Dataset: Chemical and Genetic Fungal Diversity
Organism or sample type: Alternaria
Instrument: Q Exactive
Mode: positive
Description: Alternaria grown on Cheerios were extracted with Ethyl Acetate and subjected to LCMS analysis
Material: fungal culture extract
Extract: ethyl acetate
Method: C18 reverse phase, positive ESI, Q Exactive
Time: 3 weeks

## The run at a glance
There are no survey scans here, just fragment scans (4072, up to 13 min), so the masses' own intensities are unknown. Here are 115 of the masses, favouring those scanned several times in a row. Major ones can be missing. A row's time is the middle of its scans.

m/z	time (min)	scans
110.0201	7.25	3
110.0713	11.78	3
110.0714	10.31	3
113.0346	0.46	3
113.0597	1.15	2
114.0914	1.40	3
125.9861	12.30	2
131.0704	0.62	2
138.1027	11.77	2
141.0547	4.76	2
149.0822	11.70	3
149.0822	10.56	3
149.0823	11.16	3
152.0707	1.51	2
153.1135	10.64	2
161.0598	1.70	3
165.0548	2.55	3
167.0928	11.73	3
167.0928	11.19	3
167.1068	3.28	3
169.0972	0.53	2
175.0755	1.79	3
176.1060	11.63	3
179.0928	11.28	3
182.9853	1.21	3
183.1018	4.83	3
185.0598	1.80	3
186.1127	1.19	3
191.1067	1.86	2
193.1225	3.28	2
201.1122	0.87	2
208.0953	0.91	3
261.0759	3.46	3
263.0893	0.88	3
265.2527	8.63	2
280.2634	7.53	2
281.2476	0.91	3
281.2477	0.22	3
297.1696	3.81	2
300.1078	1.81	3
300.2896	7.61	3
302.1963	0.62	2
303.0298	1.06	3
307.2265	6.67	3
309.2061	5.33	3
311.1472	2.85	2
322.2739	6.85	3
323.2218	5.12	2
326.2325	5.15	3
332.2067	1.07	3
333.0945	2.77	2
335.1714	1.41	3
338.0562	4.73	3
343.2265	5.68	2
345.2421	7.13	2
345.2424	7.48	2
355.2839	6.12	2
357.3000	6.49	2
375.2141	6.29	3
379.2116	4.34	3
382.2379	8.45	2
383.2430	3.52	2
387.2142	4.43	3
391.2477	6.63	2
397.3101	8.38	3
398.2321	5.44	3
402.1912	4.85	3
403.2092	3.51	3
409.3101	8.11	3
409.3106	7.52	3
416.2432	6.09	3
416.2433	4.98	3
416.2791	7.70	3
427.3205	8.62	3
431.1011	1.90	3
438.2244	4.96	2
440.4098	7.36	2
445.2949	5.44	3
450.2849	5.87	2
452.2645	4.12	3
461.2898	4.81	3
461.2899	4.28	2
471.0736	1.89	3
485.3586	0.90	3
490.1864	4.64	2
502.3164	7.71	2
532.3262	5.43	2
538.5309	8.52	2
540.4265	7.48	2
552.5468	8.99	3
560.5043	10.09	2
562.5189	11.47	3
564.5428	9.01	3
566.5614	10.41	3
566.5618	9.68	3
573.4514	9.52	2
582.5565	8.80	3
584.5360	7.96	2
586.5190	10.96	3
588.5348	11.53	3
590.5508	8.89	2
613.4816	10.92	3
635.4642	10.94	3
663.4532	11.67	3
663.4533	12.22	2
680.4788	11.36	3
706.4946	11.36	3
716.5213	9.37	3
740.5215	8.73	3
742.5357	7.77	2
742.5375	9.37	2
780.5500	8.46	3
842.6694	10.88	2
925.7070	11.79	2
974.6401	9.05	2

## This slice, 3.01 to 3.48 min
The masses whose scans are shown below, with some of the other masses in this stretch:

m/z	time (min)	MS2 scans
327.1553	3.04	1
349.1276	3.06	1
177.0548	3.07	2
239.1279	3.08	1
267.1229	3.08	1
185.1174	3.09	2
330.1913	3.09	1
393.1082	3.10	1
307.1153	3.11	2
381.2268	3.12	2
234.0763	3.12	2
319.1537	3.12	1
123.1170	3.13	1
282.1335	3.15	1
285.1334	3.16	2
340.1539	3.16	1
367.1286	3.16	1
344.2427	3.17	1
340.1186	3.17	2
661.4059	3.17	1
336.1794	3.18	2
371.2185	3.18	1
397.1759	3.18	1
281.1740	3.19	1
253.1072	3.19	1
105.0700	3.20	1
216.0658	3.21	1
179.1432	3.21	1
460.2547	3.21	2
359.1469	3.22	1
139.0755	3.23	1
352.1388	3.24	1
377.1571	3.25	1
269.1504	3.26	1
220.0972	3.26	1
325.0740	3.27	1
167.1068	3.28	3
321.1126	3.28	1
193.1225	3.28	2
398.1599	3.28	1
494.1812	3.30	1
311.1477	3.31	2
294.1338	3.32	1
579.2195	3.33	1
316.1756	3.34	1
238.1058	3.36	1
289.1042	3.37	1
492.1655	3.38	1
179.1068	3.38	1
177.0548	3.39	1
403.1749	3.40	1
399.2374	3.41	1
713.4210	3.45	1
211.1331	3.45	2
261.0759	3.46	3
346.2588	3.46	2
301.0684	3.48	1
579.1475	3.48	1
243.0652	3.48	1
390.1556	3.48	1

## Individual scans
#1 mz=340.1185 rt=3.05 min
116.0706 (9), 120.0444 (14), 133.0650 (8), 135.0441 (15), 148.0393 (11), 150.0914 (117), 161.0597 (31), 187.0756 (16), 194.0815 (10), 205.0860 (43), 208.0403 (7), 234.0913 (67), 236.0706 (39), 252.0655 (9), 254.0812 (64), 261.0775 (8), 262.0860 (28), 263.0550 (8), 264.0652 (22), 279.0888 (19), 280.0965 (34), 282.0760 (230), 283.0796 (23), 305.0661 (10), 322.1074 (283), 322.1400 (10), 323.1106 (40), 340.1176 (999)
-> C19H18NO5+; most likely C19H17NO5 as [M+H]+. No structure assigned. (p = 0.85).
Assigned peaks: 120.0444: C7H6NO+; 135.0441: C8H7O2+; 150.0914: C9H12NO+; 161.0597: C10H9O2+; 187.0756: C12H11O2+; 205.0860: C12H13O3+; 234.0913: C16H12NO+; 236.0706: C15H10NO2+; 254.0812: C15H12NO3+ (C4H6O2 lost); 262.0860: C17H12NO2+ (C2H6O3 lost); 264.0652: C16H10NO3+ (C3H8O2 lost); 280.0965: C17H14NO3+ (C2H4O2 lost); 282.0760: C16H12NO4+ (C3H6O lost); 322.1074: C19H16NO4+ (H2O lost); 340.1176: C19H18NO5+ precursor

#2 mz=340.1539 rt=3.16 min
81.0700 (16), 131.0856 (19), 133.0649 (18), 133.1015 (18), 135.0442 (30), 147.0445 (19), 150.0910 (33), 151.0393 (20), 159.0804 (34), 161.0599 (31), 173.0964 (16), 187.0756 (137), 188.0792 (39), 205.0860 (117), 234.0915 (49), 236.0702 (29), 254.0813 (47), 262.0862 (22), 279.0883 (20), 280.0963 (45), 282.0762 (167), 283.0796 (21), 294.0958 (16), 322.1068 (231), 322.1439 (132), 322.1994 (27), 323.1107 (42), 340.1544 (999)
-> Ion formula probably C20H22NO4+. (p = 0.77).
Assigned peaks: 81.0700: C6H9+; 131.0856: C10H11+; 133.0649: C9H9O+; 133.1015: C10H13+; 135.0442: C8H7O2+; 147.0445: C9H7O2+; 150.0910: C9H12NO+; 151.0393: C8H7O3+; 159.0804: C11H11O+; 161.0599: C10H9O2+; 173.0964: C12H13O+; 187.0756: C12H11O2+; 205.0860: C12H13O3+; 234.0915: C16H12NO+; 236.0702: C15H10NO2+; 254.0813: C15H12NO3+ (C5H10O lost); 262.0862: C17H12NO2+; 280.0963: C17H14NO3+ (C3H8O lost); 282.0762: C16H12NO4+ (C4H10 lost); 322.1439: C20H20NO3+ (H2O lost); 340.1544: C20H22NO4+ precursor

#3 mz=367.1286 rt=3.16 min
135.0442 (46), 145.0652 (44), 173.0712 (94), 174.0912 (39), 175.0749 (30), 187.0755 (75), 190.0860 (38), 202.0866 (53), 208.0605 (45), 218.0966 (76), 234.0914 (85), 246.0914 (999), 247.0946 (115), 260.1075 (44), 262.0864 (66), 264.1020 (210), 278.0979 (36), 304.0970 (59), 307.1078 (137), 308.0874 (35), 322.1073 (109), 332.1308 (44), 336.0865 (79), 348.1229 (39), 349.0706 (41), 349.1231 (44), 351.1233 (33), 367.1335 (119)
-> C20H19N2O5+; most likely C20H18N2O5 as [M+H]+. No structure assigned. (p = 0.94).
Assigned peaks: 135.0442: C8H7O2+; 145.0652: C10H9O+; 173.0712: C10H9N2O+; 187.0755: C12H11O2+; 202.0866: C12H12NO2+; 208.0605: C10H10NO4+; 218.0966: C16H12N+; 234.0914: C16H12NO+; 246.0914: C17H12NO+; 260.1075: C18H14NO+; 262.0864: C17H12NO2+; 264.1020: C17H14NO2+; 304.0970: C19H14NO3+ (CH5NO2 lost); 307.1078: C18H15N2O3+ (C2H4O2 lost); 322.1073: C19H16NO4+ (CH3NO lost); 336.0865: C19H14NO5+ (CH5N lost)

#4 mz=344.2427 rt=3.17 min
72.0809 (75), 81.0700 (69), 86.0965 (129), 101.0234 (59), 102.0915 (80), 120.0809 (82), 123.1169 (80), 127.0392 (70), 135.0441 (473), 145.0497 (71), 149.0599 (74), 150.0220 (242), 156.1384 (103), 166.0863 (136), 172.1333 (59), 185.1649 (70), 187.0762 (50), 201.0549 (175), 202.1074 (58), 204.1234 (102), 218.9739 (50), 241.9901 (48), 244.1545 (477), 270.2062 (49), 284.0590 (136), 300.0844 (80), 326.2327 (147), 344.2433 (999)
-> C18H34NO5+; most likely C18H33NO5 as [M+H]+. No structure assigned. (p = 0.89). Class: Fatty Acyls. This scan alone may not settle the call.
Assigned peaks: 72.0809: C4H10N+; 81.0700: C6H9+; 86.0965: C5H12N+; 101.0234: C4H5O3+; 102.0915: C5H12NO+; 120.0809: C8H10N+; 123.1169: C9H15+; 127.0392: C6H7O3+; 135.0441: C8H7O2+; 145.0497: C6H9O4+; 149.0599: C9H9O2+; 156.1384: C9H18NO+; 166.0863: C9H12NO2+; 172.1333: C9H18NO2+; 187.0762: C12H11O2+; 202.1074: C9H16NO4+; 204.1234: C9H18NO4+; 244.1545: C12H22NO4+; 270.2062: C15H28NO3+ (C3H6O2 lost); 326.2327: C18H32NO4+ (H2O lost); 344.2433: C18H34NO5+ precursor

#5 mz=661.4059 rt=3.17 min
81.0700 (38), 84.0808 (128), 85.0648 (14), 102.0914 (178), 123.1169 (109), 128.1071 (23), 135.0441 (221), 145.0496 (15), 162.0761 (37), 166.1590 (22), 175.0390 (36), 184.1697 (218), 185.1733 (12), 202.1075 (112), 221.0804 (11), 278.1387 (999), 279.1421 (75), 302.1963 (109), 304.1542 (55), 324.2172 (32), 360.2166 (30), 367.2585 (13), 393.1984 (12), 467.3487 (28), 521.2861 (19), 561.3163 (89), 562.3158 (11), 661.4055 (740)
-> Ion formula probably C36H57N2O9+. (p = 0.51).
Assigned peaks: 84.0808: C5H10N+; 102.0914: C5H12NO+; 123.1169: C9H15+; 135.0441: C8H7O2+; 184.1697: C11H22NO+; 202.1075: C9H16NO4+; 278.1387: C15H20NO4+; 302.1963: C15H28NO5+; 304.1542: C17H22NO4+; 561.3163: C30H45N2O8+; 661.4055: C36H57N2O9+ precursor

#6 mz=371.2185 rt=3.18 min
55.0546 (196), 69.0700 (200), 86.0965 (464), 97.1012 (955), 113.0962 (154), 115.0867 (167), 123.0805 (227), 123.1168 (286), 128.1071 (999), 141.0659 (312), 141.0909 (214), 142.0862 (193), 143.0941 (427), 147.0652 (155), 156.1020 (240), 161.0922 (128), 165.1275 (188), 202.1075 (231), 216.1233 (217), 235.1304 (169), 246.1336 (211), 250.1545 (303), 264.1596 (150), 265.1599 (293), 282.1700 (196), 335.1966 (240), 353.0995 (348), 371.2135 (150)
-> Precursor loses 2 H2O to 335.1966. By mass alone: 165.1275 C11H17O+, 161.0922 C6H13N2O3+, 156.1020 C8H14NO2+, 147.0652 C6H11O4+, 142.0862 C7H12NO2+, 141.0909 C8H13O2+, 141.0659 C6H9N2O2+, 128.1071 C7H14NO+, 123.1168 C9H15+, 123.0805 C8H11O+, 115.0867 C5H11N2O+, 113.0962 C7H13O+, 97.1012 C7H13+, 86.0965 C5H12N+, 69.0700 C5H9+, 55.0546 C4H7+.

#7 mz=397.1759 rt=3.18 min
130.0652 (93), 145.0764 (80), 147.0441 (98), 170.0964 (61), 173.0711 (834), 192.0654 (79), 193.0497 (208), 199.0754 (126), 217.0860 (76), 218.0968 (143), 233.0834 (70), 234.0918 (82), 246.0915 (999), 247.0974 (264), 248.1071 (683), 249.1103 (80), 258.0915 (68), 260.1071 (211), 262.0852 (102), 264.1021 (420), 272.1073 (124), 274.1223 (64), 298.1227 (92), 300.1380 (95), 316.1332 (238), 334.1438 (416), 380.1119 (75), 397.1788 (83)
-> C22H25N2O5+; most likely C22H24N2O5 as [M+H]+. No structure assigned. (p = 0.94).
Assigned peaks: 130.0652: C9H8N+; 145.0764: C9H9N2+; 147.0441: C9H7O2+; 170.0964: C12H12N+; 173.0711: C10H9N2O+; 192.0654: C10H10NO3+; 193.0497: C10H9O4+; 199.0754: C13H11O2+; 217.0860: C13H13O3+; 218.0968: C16H12N+; 234.0918: C16H12NO+; 246.0915: C17H12NO+; 248.1071: C17H14NO+; 260.1071: C18H14NO+; 264.1021: C17H14NO2+; 272.1073: C19H14NO+; 274.1223: C19H16NO+; 298.1227: C21H16NO+; 300.1380: C21H18NO+; 316.1332: C21H18NO2+; 334.1438: C21H20NO3+ (CH5NO2 lost); 397.1788: C22H25N2O5+ precursor

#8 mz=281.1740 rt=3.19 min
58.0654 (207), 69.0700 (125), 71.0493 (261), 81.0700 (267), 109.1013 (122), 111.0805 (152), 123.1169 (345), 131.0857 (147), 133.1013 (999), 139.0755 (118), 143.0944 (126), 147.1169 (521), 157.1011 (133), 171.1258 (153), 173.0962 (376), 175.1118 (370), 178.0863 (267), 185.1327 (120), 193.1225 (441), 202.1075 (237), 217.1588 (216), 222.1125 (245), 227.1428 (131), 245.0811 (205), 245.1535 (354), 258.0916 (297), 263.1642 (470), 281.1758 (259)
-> Precursor loses H2O to 263.1642, 2 H2O to 245.1535, 3 H2O to 227.1428, CH2O2 + H2O to 217.1588. By mass alone: 147.1169 C11H15+, 139.0755 C8H11O2+, 133.1013 C10H13+, 131.0857 C10H11+, 123.1169 C9H15+, 111.0805 C7H11O+, 109.1013 C8H13+, 81.0700 C6H9+, 71.0493 C4H7O+, 69.0700 C5H9+, 58.0654 C3H8N+.

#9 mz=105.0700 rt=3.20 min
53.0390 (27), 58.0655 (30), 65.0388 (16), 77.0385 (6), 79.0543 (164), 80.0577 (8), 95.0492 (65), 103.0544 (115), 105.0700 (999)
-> The ion is C8H9+.

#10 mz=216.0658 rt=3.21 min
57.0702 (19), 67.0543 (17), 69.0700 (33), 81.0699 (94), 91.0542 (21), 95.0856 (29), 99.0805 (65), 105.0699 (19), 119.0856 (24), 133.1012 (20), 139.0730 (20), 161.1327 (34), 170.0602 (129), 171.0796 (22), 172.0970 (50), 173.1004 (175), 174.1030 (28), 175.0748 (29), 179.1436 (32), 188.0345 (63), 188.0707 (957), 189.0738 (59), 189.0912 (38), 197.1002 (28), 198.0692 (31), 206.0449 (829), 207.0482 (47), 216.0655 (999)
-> The ion is C12H10NO3+. This ion alone may not settle the call. (p = 0.97).
Assigned peaks: 170.0602: C11H8NO+ (CH2O2 lost); 188.0345: C10H6NO3+ (C2H4 lost); 188.0707: C11H10NO2+ (CO lost); 216.0655: C12H10NO3+ precursor

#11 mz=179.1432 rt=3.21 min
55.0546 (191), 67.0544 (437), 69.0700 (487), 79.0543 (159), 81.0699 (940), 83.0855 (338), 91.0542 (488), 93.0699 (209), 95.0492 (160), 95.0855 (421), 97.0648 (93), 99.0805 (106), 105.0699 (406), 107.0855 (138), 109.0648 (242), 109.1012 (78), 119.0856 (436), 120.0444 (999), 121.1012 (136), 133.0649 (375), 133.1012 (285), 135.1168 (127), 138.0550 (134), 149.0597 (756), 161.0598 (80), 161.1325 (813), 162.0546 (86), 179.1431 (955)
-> The ion is C12H19O+. (p = 1.00).
Assigned peaks: 55.0546: C4H7+; 67.0544: C5H7+; 69.0700: C5H9+; 79.0543: C6H7+; 81.0699: C6H9+ (C6H10O lost); 83.0855: C6H11+ (C6H8O lost); 91.0542: C7H7+ (C5H12O lost); 93.0699: C7H9+ (C5H10O lost); 95.0492: C6H7O+ (C6H12 lost); 95.0855: C7H11+ (C5H8O lost); 97.0648: C6H9O+ (C6H10 lost); 99.0805: C6H11O+ (C6H8 lost); 105.0699: C8H9+ (C4H10O lost); 107.0855: C8H11+ (C4H8O lost); 109.0648: C7H9O+ (C5H10 lost); 109.1012: C8H13+ (C4H6O lost); 119.0856: C9H11+ (C3H8O lost); 133.1012: C10H13+ (C2H6O lost); 135.1168: C10H15+ (C2H4O lost); 161.1325: C12H17+ (H2O lost); 179.1431: C12H19O+ precursor

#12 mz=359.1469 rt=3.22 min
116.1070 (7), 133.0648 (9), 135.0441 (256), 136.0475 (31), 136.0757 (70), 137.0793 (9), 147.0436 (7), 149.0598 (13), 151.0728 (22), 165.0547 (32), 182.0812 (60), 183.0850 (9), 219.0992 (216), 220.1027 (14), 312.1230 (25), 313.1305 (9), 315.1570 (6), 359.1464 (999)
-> C18H24NaO6+; most likely C18H24O6 as [M+Na]+. No structure assigned. This scan alone may not settle the call. (p = 0.91).
Assigned peaks: 135.0441: C8H7O2+; 149.0598: C9H9O2+; 151.0728: C7H12NaO2+; 165.0547: C9H9O3+; 219.0992: C11H16NaO3+; 359.1464: C18H24NaO6+ precursor

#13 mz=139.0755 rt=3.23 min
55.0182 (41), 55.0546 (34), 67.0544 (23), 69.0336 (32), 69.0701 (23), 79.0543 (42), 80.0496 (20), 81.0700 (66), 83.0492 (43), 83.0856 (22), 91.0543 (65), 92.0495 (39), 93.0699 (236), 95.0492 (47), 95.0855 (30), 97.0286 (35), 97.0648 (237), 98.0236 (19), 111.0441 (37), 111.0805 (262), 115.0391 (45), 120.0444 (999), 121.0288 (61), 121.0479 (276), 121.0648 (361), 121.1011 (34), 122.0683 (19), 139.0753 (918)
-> The ion is C8H11O2+.

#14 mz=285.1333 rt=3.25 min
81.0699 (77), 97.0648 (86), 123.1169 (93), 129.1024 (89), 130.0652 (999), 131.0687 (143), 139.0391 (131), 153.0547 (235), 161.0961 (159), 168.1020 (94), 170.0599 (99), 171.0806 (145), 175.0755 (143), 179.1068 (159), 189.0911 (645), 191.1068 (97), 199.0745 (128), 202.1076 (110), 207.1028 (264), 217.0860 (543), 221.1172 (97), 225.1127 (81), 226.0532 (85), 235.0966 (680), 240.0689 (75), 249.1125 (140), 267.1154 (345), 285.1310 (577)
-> Precursor loses 2 H2O to 249.1125. By mass alone: 168.1020 C9H14NO2+, 153.0547 C8H9O3+, 139.0391 C7H7O3+, 130.0652 C9H8N+, 129.1024 C6H13N2O+, 123.1169 C9H15+, 97.0648 C6H9O+, 81.0699 C6H9+.

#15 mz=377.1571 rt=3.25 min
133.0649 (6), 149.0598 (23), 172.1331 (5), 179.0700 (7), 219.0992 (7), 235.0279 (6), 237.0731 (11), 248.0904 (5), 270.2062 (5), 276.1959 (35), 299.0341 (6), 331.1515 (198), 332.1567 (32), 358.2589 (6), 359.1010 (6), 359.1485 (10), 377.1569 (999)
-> C18H26NaO7+; most likely C18H26O7 as [M+Na]+. No structure assigned. (p = 0.85).
Assigned peaks: 149.0598: C9H9O2+; 237.0731: C10H14NaO5+; 331.1515: C17H24NaO5+ (CH2O2 lost); 377.1569: C18H26NaO7+ precursor

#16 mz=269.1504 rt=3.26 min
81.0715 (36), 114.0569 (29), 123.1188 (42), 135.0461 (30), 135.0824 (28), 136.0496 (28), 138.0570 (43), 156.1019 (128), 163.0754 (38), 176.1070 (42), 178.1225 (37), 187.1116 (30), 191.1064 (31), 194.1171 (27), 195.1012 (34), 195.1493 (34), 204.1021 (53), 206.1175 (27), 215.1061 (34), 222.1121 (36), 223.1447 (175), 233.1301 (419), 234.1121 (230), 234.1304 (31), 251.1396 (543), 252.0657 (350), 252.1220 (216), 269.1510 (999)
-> Precursor loses H2O to 251.1396, 2 H2O to 233.1301, CH2O2 to 223.1447. By mass alone: 156.1019 C8H14NO2+.

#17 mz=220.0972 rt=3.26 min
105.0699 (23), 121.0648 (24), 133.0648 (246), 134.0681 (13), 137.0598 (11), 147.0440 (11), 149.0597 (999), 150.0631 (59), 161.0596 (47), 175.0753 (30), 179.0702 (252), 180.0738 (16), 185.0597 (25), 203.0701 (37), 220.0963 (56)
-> Ion formula probably C12H14NO3+. (p = 0.76).
Assigned peaks: 133.0648: C9H9O+ (C3H5NO2 lost); 149.0597: C9H9O2+ (C3H5NO lost); 161.0596: C10H9O2+ (C2H5NO lost); 179.0702: C10H11O3+ (C2H3N lost); 220.0963: C12H14NO3+ precursor

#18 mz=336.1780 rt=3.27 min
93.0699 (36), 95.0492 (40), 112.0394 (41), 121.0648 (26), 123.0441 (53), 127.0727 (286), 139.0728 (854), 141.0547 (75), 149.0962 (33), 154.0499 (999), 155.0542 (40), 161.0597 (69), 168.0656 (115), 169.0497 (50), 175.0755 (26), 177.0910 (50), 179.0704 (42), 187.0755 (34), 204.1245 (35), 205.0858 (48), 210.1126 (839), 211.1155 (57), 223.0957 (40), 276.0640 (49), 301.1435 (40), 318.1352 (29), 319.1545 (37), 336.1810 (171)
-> Ion formula probably C16H27NNaO5+. This ion alone may not settle the call. (p = 0.83).
Assigned peaks: 95.0492: C6H7O+; 112.0394: C5H6NO2+; 123.0441: C7H7O2+; 127.0727: C5H12NaO2+; 139.0728: C6H12NaO2+; 141.0547: C7H9O3+; 154.0499: C7H8NO3+; 161.0597: C10H9O2+; 168.0656: C8H10NO3+; 169.0497: C8H9O4+; 177.0910: C11H13O2+; 179.0704: C10H11O3+; 210.1126: C11H16NO3+; 223.0957: C12H15O4+; 336.1810: C16H27NNaO5+ precursor

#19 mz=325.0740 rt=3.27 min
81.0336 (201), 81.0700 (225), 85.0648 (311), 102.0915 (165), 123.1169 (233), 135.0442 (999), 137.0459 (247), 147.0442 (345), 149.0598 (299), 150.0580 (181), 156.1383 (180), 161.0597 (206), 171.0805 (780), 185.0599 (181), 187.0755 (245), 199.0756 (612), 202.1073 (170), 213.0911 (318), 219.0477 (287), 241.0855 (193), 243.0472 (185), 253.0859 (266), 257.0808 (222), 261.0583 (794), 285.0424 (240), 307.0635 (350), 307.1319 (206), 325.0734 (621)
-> Ranked ion formulas (unconfirmed): C15H15ClFN2O3+, score 0.36. Precursor loses H2O to 307.0635, CH2O2 + H2O to 261.0583. By mass alone: 137.0459 C5H5N4O+, 123.1169 C9H15+, 102.0915 C5H12NO+, 85.0648 C5H9O+, 81.0700 C6H9+, 81.0336 C5H5O+.

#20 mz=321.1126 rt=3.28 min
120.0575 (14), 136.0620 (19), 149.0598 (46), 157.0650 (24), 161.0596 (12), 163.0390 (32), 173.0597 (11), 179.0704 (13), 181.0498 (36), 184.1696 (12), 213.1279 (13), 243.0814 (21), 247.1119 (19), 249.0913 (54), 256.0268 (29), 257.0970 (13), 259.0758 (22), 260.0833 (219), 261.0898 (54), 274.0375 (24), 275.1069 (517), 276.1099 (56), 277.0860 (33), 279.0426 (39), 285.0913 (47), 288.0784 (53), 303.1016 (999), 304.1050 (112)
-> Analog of Tetrangomycin (CC1(O)CC(=O)c2c(ccc3c2C(=O)c2cccc(O)c2C3=O)C1); mass difference -1.9793, +CH2 -O. (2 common, 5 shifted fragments) Likely C20H16O4, observed as [M+H]+. The scaffold is a hypothesis.
Assigned peaks: 157.0650: C11H9O+; 247.1119: C18H15O+ (C2H2O3 lost); 249.0913: C17H13O2+ (C3H4O2 lost); 257.0970: C19H13O+ (CH2O2 + H2O lost); 259.0758: C18H11O2+ (C2H6O2 lost); 260.0833: C18H12O2+•; 275.1069: C19H15O2+ (CH2O2 lost); 277.0860: C18H13O3+ (C2H4O lost); 285.0913: C20H13O2+ (2 H2O lost); 303.1016: C20H15O3+ (H2O lost)

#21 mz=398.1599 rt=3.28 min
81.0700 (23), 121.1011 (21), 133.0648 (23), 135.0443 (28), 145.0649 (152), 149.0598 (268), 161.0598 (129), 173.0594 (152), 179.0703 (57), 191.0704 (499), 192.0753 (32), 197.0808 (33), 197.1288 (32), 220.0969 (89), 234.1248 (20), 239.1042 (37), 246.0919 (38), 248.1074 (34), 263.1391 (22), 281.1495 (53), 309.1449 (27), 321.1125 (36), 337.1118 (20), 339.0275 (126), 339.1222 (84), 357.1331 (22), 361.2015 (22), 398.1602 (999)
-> Ion formula probably C22H24NO6+. (p = 0.83).
Assigned peaks: 81.0700: C6H9+; 133.0648: C9H9O+; 135.0443: C8H7O2+; 145.0649: C10H9O+; 149.0598: C9H9O2+; 161.0598: C10H9O2+; 173.0594: C11H9O2+; 179.0703: C10H11O3+; 191.0704: C11H11O3+; 197.0808: C10H13O4+; 220.0969: C12H14NO3+; 246.0919: C17H12NO+; 248.1074: C17H14NO+; 321.1125: C20H17O4+ (C2H7NO2 lost); 339.1222: C20H19O5+ (C2H5NO lost); 357.1331: C20H21O6+ (C2H3N lost); 398.1602: C22H24NO6+ precursor

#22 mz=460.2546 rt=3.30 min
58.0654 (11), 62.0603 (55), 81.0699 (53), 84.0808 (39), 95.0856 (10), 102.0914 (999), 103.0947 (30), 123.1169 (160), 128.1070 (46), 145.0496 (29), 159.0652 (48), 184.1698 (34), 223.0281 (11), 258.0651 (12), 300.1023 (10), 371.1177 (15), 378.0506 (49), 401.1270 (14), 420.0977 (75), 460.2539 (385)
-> C22H38NO9+; most likely C22H37NO9 as [M+H]+. No structure assigned. This scan alone may not settle the call. (p = 0.71).
Ranked candidates for C22H37NO9 [M+H]+: COC(=O)CCC(=O)OCCOC(=O)CCC(=O)OCCN1C(C)(C)CC(O)CC1(C)C (in silico): 11%; other: 89%
Assigned peaks: 62.0603: C2H8NO+; 81.0699: C6H9+; 102.0914: C5H12NO+; 123.1169: C9H15+; 128.1070: C7H14NO+; 159.0652: C7H11O4+; 460.2539: C22H38NO9+ precursor

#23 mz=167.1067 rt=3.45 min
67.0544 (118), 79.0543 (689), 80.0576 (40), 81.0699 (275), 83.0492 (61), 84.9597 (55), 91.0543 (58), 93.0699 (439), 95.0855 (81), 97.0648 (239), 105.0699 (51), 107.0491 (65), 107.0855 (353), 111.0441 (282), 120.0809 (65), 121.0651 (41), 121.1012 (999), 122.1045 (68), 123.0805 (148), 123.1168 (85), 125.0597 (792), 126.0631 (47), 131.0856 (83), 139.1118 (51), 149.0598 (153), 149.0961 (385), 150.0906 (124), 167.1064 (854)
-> The ion is C10H15O2+. (p = 1.00).
Assigned peaks: 67.0544: C5H7+; 79.0543: C6H7+ (C4H8O2 lost); 81.0699: C6H9+ (C4H6O2 lost); 83.0492: C5H7O+ (C5H8O lost); 91.0543: C7H7+ (C3H8O2 lost); 93.0699: C7H9+ (C3H6O2 lost); 95.0855: C7H11+ (C3H4O2 lost); 97.0648: C6H9O+ (C4H6O lost); 105.0699: C8H9+ (C2H6O2 lost); 107.0491: C7H7O+ (C3H8O lost); 107.0855: C8H11+ (C2H4O2 lost); 111.0441: C6H7O2+ (C4H8 lost); 121.0651: C8H9O+ (C2H6O lost); 123.0805: C8H11O+ (C2H4O lost); 123.1168: C9H15+ (CO2 lost); 125.0597: C7H9O2+ (C3H6 lost); 131.0856: C10H11+ (2 H2O lost); 139.1118: C9H15O+ (CO lost); 149.0961: C10H13O+ (H2O lost); 167.1064: C10H15O2+ precursor

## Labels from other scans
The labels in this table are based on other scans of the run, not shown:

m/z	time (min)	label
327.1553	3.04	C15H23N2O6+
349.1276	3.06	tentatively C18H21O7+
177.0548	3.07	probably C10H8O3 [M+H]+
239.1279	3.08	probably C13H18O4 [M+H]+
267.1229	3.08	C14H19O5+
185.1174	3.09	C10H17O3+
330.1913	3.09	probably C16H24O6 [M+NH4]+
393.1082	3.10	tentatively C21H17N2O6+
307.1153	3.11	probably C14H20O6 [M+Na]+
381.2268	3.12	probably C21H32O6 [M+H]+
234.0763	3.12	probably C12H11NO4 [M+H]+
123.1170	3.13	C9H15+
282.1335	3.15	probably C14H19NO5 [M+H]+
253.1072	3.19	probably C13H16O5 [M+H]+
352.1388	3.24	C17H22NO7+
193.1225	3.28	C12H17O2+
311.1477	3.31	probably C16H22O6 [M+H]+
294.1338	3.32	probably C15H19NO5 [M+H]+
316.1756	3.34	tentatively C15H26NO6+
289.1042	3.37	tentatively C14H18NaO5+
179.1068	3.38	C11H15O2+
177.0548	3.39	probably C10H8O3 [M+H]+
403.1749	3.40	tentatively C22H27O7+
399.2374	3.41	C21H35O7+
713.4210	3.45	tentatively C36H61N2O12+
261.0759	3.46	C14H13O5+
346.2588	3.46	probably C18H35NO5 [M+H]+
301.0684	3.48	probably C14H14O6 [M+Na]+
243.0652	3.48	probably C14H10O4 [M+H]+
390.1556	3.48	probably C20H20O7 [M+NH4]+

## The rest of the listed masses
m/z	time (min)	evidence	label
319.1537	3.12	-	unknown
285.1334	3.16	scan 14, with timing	probably [M+H]+ of the molecule that gives 307.1153 (C14H20O6)
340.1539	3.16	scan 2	tentatively C20H22NO4+
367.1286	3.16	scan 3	probably C20H18N2O5 [M+H]+
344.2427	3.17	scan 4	probably C18H33NO5 [M+H]+
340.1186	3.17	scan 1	probably C19H17NO5 [M+H]+
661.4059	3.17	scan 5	tentatively C36H57N2O9+
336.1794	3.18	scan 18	tentatively C16H27NNaO5+
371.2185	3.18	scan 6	unknown
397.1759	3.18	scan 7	probably C22H24N2O5 [M+H]+
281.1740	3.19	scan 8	unknown
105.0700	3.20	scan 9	probably C8H9+
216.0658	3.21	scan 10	probably C12H10NO3+
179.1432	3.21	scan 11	C12H19O+
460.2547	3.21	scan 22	probably C22H37NO9 [M+H]+
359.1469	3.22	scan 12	probably C18H24O6 [M+Na]+
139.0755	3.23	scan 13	probably C8H11O2+
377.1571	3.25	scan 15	probably C18H26O7 [M+Na]+
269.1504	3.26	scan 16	unknown
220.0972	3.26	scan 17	tentatively C12H14NO3+
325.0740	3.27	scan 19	unknown
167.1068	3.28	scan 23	C10H15O2+
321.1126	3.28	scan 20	probably C20H16O4 [M+H]+
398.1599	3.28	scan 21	tentatively C22H24NO6+
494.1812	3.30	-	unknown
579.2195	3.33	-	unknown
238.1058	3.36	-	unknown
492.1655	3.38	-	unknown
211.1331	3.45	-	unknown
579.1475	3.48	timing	probably [2M+Na]+ of the molecule that gives 301.0684 (C14H14O6)

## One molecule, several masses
- At 3.11 min, 2 masses probably come from one molecule, C14H20O6: 307.1153 [M+Na]+ and 285.1334 [M+H]+.
- At 3.48 min, 2 masses probably come from one molecule, C14H14O6: 301.0684 [M+Na]+ and 579.1475 [2M+Na]+.